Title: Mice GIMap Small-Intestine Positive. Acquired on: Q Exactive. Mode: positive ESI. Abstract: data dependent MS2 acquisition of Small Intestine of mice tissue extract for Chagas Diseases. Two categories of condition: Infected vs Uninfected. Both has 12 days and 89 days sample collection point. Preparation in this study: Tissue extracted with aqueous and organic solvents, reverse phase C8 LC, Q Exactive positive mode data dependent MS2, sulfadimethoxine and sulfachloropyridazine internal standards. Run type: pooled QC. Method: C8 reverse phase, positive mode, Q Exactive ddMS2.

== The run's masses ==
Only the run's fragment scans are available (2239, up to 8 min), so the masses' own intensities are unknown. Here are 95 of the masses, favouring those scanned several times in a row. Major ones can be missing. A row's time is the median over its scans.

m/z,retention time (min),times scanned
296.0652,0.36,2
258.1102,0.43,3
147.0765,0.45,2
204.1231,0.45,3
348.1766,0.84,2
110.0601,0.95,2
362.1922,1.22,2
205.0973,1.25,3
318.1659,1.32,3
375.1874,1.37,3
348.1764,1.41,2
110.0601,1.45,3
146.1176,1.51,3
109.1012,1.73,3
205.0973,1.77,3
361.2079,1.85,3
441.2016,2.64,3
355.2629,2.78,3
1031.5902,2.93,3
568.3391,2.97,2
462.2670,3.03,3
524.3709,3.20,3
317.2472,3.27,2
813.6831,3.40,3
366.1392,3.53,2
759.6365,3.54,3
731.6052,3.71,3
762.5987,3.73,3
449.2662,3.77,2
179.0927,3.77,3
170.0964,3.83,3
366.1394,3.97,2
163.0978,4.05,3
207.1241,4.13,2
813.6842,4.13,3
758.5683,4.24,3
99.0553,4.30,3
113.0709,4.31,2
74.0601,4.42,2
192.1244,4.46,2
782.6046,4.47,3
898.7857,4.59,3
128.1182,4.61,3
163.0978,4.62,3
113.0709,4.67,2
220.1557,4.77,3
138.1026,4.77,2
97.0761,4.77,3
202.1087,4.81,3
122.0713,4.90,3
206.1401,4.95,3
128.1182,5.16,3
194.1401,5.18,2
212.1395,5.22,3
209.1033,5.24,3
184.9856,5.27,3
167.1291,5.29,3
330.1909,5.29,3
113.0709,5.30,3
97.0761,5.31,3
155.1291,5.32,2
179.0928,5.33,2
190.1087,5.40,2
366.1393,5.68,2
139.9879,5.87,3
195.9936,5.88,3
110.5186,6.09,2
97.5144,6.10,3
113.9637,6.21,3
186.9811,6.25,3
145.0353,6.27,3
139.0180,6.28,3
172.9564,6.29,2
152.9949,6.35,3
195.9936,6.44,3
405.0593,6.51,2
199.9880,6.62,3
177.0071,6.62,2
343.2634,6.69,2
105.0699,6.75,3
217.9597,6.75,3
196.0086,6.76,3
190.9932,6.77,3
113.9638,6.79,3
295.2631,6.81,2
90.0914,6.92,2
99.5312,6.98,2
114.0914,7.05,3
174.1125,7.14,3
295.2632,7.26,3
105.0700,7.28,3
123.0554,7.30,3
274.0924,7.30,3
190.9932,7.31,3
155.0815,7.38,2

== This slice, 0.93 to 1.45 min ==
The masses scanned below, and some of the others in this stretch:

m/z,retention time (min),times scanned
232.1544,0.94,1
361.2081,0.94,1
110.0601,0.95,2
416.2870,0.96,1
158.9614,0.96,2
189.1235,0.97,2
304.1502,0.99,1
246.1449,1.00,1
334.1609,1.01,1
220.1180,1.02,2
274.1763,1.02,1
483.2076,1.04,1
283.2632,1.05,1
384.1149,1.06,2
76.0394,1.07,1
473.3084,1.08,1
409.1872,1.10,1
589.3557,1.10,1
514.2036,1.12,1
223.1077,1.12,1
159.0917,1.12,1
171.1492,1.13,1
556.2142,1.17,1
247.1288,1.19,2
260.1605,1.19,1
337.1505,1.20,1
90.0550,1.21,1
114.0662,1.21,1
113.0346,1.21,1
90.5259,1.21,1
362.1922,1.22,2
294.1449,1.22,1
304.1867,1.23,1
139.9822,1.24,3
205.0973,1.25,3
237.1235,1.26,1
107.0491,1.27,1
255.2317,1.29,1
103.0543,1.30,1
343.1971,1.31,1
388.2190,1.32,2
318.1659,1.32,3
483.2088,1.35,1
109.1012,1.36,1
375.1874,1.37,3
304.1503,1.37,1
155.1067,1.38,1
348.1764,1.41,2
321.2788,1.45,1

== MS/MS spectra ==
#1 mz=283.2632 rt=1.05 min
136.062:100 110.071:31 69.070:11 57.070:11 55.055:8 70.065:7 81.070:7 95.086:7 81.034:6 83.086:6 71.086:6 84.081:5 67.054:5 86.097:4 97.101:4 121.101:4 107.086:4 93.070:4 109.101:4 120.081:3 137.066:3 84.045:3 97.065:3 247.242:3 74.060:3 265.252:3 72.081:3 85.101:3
Composition C18H35O2+; not identified further. Much of the strong signal is not assigned to this ion.

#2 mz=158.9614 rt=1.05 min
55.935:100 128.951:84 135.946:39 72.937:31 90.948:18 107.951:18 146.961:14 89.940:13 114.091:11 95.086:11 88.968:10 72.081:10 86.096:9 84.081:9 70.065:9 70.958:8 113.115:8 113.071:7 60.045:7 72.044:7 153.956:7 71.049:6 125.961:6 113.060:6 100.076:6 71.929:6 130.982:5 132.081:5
Likely salt cluster ion. (p = 0.97)

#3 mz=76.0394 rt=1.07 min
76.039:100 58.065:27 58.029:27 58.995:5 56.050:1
Likely formula C2H5NO2 ([M+H]+, ion C2H6NO2+).

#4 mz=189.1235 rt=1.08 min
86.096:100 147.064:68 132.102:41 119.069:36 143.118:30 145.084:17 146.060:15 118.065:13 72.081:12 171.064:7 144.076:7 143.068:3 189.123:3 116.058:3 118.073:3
Tentatively Gly-Ile, CCC(C)C(NC(=O)CN)C(=O)O or a related isomer (C8H16N2O3, [M+H]+). (p = 0.58). Class: Carboxylic acids and derivatives.
Peaks:
189.123 = C8H17N2O3+ precursor
143.118 = C7H15N2O+ (CH2O2 lost)
132.102 = C6H14NO2+ (C2H3NO lost)
118.065 = C8H8N+
86.096 = C5H12N+ (C3H5NO3 lost)
72.081 = C4H10N+ (C4H7NO3 lost)

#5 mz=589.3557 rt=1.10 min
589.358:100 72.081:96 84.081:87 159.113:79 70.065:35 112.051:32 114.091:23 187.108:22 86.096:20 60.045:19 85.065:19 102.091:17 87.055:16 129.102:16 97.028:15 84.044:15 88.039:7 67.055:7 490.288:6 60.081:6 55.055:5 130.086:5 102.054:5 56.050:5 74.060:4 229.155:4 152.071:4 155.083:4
Ion formula probably C26H49N6O9+. Another ion of the same compound would help confirm this. (p = 0.78).
Peaks:
589.358 = C26H49N6O9+ precursor
490.288 = C21H40N5O8+ (C5H9NO lost)
229.155 = C11H21N2O3+
187.108 = C8H15N2O3+
159.113 = C7H15N2O2+
130.086 = C6H12NO2+
129.102 = C6H13N2O+
114.091 = C6H12NO+
112.051 = C4H6N3O+
102.091 = C5H12NO+
102.054 = C4H8NO2+
97.028 = C5H5O2+
88.039 = C3H6NO2+
87.055 = C3H7N2O+
86.096 = C5H12N+
85.065 = C5H9O+
84.081 = C5H10N+
84.044 = C4H6NO+
74.060 = C3H8NO+
72.081 = C4H10N+
70.065 = C4H8N+
67.055 = C5H7+
60.081 = C3H10N+
60.045 = C2H6NO+
56.050 = C3H6N+
55.055 = C4H7+

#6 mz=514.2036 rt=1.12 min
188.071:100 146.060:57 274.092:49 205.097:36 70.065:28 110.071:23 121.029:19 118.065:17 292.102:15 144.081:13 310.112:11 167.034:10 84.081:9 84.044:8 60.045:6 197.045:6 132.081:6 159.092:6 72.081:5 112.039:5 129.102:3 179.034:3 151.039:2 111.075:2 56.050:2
Ion formula probably C22H32N3O11+. (p = 0.69). Class: Carboxylic acids and derivatives.
Peaks:
292.102 = C11H18NO8+
274.092 = C11H16NO7+
205.097 = C11H13N2O2+
197.045 = C9H9O5+
188.071 = C11H10NO2+
167.034 = C8H7O4+
159.092 = C10H11N2+
146.060 = C9H8NO+
144.081 = C10H10N+
132.081 = C9H10N+
121.029 = C7H5O2+
118.065 = C8H8N+
112.039 = C5H6NO2+
110.071 = C5H8N3+
84.081 = C5H10N+
84.044 = C4H6NO+
72.081 = C4H10N+
70.065 = C4H8N+
60.045 = C2H6NO+

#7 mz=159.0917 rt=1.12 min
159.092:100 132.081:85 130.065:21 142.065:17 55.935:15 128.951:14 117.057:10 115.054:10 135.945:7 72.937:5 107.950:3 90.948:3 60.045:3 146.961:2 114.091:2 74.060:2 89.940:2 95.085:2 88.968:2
Likely formula C10H10N2 ([M+H]+, ion C10H11N2+). (p = 0.78).
Peaks:
159.092 = C10H11N2+ precursor
142.065 = C10H8N+ (NH3 lost)
132.081 = C9H10N+ (HCN lost)
130.065 = C9H8N+ (CH3N lost)
117.057 = C8H7N+•
115.054 = C9H7+ (CH4N2 lost)
Ranked candidates for C10H10N2 [M+H]+:
1,2,3,4-tetrahydropyrrolo[2,3-b]indole, c1ccc2c3c([nH]c2c1)NCC3, p=0.14
none of these, p=0.86

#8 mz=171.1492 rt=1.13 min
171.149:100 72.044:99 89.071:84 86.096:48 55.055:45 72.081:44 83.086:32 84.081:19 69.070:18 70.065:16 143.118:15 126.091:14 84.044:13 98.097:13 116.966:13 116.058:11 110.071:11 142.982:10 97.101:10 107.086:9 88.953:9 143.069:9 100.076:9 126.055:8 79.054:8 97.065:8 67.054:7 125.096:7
Likely formula C9H18N2O ([M+H]+, ion C9H19N2O+). (p = 0.88).
Peaks:
171.149 = C9H19N2O+ precursor
143.118 = C7H15N2O+ (C2H4 lost)
126.091 = C7H12NO+ (C2H7N lost)
125.096 = C8H13O+ (CH6N2 lost)
107.086 = C8H11+
100.076 = C5H10NO+ (C4H9N lost)
98.097 = C6H12N+ (C3H7NO lost)
97.101 = C7H13+ (C2H6N2O lost)
97.065 = C6H9O+ (C3H10N2 lost)
89.071 = C3H9N2O+ (C6H10 lost)
86.096 = C5H12N+ (C4H7NO lost)
84.081 = C5H10N+ (C4H9NO lost)
84.044 = C4H6NO+ (C5H13N lost)
83.086 = C6H11+ (C3H8N2O lost)
79.054 = C6H7+
72.081 = C4H10N+ (C5H9NO lost)
72.044 = C3H6NO+ (C6H13N lost)
70.065 = C4H8N+ (C5H11NO lost)
69.070 = C5H9+ (C4H10N2O lost)
67.054 = C5H7+ (C4H12N2O lost)
55.055 = C4H7+ (C5H12N2O lost)
Ranked candidates for C9H18N2O [M+H]+:
3-Cyclohexyl-1,1-dimethylurea, CN(C)C(=O)NC1CCCCC1, p=0.20
none of these, p=0.80

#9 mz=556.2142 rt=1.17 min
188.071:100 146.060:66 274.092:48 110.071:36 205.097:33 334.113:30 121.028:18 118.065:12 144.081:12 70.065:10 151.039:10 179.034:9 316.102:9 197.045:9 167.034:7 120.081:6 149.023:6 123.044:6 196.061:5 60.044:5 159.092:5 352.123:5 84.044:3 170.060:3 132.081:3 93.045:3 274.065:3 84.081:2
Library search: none. Formula candidates: C24H34N3O12+ 0.08. By mass alone: 144.081 C10H10N+, 123.044 C7H7O2+, 120.081 C8H10N+, 118.065 C8H8N+, 110.071 C5H8N3+, 70.065 C4H8N+. Commonly read as 110.071 (histidine immonium), though other structures fit.

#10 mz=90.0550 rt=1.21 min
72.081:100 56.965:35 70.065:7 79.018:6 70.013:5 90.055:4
Composition C3H8NO2+; not identified further. May be an in-source fragment. Much of the strong signal is not assigned to this ion.

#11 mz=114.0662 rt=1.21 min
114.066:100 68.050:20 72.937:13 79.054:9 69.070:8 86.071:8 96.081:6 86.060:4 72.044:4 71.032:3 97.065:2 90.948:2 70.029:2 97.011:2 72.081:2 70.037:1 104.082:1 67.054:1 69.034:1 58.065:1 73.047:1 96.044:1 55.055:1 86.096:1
Composition C4H8N3O+; not identified further.

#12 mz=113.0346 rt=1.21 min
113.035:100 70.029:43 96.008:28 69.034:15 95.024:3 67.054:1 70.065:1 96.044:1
Tentatively Uracil, O=c1cc[nH]c(=O)[nH]1 or a related isomer (C4H4N2O2, [M+H]+). (p = 0.58). Class: Diazines.
Peaks:
113.035 = C4H5N2O2+ precursor
96.008 = C4H2NO2+ (NH3 lost)
95.024 = C4H3N2O+ (H2O lost)
70.029 = C3H4NO+ (HNCO lost)
Ranked candidates for C4H4N2O2 [M+H]+:
Uracil, O=c1cc[nH]c(=O)[nH]1, p=0.40
none of these, p=0.60

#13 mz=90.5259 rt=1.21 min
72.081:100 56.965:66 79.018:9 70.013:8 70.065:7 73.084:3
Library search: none. Formula: undetermined.

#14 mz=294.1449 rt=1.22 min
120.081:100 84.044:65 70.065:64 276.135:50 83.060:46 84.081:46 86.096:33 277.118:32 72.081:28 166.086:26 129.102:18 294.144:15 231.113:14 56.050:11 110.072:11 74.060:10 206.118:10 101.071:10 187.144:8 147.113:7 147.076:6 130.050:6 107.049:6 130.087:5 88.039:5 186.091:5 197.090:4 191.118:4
Tentatively Gln-Phe, NC(=O)CCC(N)C(=O)NC(Cc1ccccc1)C(=O)O or a related isomer (C14H19N3O4, [M+H]+). (p = 0.65). Class: Carboxylic acids and derivatives.
Peaks:
294.144 = C14H20N3O4+ precursor
277.118 = C14H17N2O4+ (NH3 lost)
276.135 = C14H18N3O3+ (H2O lost)
231.113 = C13H15N2O2+ (CH5NO2 lost)
206.118 = C12H16NO2+ (C2H4N2O2 lost)
191.118 = C11H15N2O+ (C3H5NO3 lost)
186.091 = C12H12NO+ (C2H8N2O3 lost)
166.086 = C9H12NO2+ (C5H8N2O2 lost)
147.113 = C6H15N2O2+ (C8H5NO2 lost)
147.076 = C5H11N2O3+ (C9H9NO lost)
130.087 = C6H12NO2+ (C8H8N2O2 lost)
130.050 = C5H8NO3+ (C9H12N2O lost)
129.102 = C6H13N2O+ (C8H7NO3 lost)
120.081 = C8H10N+ (C6H10N2O4 lost)
110.072 = C5H8N3+ (C9H12O4 lost)
107.049 = C7H7O+ (C7H13N3O3 lost)
101.071 = C4H9N2O+ (C10H11NO3 lost)
88.039 = C3H6NO2+
86.096 = C5H12N+
84.081 = C5H10N+
84.044 = C4H6NO+
83.060 = C4H7N2+
74.060 = C3H8NO+
72.081 = C4H10N+
70.065 = C4H8N+
56.050 = C3H6N+

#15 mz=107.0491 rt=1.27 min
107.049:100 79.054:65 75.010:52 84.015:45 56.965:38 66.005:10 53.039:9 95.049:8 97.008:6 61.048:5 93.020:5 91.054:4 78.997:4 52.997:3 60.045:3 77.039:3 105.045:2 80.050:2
Composition C7H7O+; not identified further.

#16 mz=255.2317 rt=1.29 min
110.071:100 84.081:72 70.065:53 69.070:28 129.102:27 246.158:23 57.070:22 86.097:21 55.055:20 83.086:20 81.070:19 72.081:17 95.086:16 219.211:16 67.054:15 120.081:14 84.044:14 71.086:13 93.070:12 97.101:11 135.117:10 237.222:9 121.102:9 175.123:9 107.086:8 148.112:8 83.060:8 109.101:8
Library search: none. Formula: undetermined. Neutral losses: 2 H2O to 219.211. By mass alone: 109.101 C8H13+, 97.101 C7H13+, 95.086 C7H11+, 83.086 C6H11+, 81.070 C6H9+, 71.086 C5H11+, 69.070 C5H9+, 67.054 C5H7+, 57.070 C4H9+, 55.055 C4H7+.

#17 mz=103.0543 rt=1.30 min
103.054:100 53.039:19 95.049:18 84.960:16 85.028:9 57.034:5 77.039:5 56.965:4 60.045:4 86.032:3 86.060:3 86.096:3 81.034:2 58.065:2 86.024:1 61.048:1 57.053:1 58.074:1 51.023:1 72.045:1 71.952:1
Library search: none. Formula: undetermined. By mass alone: 77.039 C6H5+.

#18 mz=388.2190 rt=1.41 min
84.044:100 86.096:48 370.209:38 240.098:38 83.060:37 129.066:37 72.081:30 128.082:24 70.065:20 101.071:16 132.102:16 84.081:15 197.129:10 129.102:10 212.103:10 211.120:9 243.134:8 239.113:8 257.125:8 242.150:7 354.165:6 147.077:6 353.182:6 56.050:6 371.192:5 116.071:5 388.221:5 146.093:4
Likely formula C16H29N5O6 ([M+H]+, ion C16H30N5O6+). (p = 0.96).
Peaks:
388.221 = C16H30N5O6+ precursor
371.192 = C16H27N4O6+ (NH3 lost)
370.209 = C16H28N5O5+ (H2O lost)
353.182 = C16H25N4O5+ (H2O + NH3 lost)
257.125 = C10H17N4O4+ (C6H13NO2 lost)
243.134 = C11H19N2O4+ (C5H11N3O2 lost)
242.150 = C11H20N3O3+ (C5H10N2O3 lost)
240.098 = C10H14N3O4+ (C6H16N2O2 lost)
239.113 = C10H15N4O3+ (C6H15NO3 lost)
212.103 = C9H14N3O3+ (C7H16N2O3 lost)
211.120 = C9H15N4O2+ (C7H15NO4 lost)
197.129 = C10H17N2O2+ (C6H13N3O4 lost)
147.077 = C5H11N2O3+
146.093 = C5H12N3O2+
132.102 = C6H14NO2+
129.102 = C6H13N2O+
129.066 = C5H9N2O2+
128.082 = C5H10N3O+
116.071 = C5H10NO2+
101.071 = C4H9N2O+
86.096 = C5H12N+
84.081 = C5H10N+
84.044 = C4H6NO+
83.060 = C4H7N2+
72.081 = C4H10N+
70.065 = C4H8N+
56.050 = C3H6N+
Ranked candidates for C16H29N5O6 [M+H]+:
Gln-Gln-Leu, CC(C)CC(NC(=O)C(CCC(N)=O)NC(=O)C(N)CCC(N)=O)C(=O)O, p=0.28
Gln-Gln-Ile, CCC(C)C(NC(=O)C(CCC(N)=O)NC(=O)C(N)CCC(N)=O)C(=O)O, p=0.15
none of these, p=0.57

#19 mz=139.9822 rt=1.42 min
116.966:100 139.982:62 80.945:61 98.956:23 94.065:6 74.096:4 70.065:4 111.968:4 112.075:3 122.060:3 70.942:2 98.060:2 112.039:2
Likely inorganic or metal-containing ion. (p = 0.80)

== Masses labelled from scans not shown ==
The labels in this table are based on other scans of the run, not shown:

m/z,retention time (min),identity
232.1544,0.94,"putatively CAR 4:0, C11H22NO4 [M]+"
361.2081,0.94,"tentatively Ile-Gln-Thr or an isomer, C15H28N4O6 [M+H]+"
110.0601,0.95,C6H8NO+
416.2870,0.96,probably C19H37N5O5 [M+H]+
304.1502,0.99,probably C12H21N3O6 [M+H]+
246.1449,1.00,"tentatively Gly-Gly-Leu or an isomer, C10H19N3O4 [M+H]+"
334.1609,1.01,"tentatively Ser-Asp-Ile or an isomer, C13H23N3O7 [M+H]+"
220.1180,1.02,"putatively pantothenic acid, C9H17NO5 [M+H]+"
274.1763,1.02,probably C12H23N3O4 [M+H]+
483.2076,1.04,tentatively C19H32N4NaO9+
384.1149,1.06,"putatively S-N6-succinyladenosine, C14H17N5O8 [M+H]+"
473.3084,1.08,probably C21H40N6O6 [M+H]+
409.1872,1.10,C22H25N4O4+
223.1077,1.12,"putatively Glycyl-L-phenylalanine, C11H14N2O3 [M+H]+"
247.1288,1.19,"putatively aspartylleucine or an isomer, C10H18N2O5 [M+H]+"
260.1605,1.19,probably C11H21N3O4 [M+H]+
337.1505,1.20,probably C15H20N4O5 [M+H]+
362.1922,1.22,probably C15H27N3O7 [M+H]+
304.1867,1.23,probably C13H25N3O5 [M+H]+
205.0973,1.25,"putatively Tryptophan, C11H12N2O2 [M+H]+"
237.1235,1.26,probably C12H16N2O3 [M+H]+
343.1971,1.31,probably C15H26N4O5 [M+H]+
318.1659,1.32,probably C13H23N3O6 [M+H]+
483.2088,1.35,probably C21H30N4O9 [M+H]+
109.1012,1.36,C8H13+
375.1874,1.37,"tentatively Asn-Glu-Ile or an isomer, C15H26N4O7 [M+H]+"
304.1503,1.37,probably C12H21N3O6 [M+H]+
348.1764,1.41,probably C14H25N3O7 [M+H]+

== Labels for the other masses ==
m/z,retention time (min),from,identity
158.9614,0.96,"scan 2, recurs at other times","probably a salt cluster ion (perhaps background, or a peak's tail)"
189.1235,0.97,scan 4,"tentatively Gly-Ile or an isomer, C8H16N2O3 [M+H]+"
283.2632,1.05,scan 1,probably C18H35O2+ (the spectrum may be mixed)
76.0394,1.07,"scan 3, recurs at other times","probably C2H5NO2 [M+H]+ (perhaps background, or a peak's tail)"
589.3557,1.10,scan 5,tentatively C26H49N6O9+
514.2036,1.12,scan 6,tentatively C22H32N3O11+
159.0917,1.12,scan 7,probably C10H10N2 [M+H]+
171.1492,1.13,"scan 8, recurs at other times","probably C9H18N2O [M+H]+ (perhaps background, or a peak's tail)"
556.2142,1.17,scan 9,unknown
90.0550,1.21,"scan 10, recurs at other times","probably C3H8NO2+ (the spectrum may be mixed) (perhaps background, or a peak's tail)"
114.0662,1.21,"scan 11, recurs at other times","probably C4H8N3O+ (perhaps background, or a peak's tail)"
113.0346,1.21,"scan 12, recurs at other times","tentatively Uracil or an isomer, C4H4N2O2 [M+H]+ (perhaps background, or a peak's tail)"
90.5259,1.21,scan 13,unknown
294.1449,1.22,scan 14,"tentatively Gln-Phe or an isomer, C14H19N3O4 [M+H]+"
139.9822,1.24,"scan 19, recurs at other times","probably an inorganic or metal-containing ion (perhaps background, or a peak's tail)"
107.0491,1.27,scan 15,probably C7H7O+
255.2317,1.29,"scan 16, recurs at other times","unknown (perhaps background, or a peak's tail)"
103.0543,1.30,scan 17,unknown
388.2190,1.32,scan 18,probably C16H29N5O6 [M+H]+
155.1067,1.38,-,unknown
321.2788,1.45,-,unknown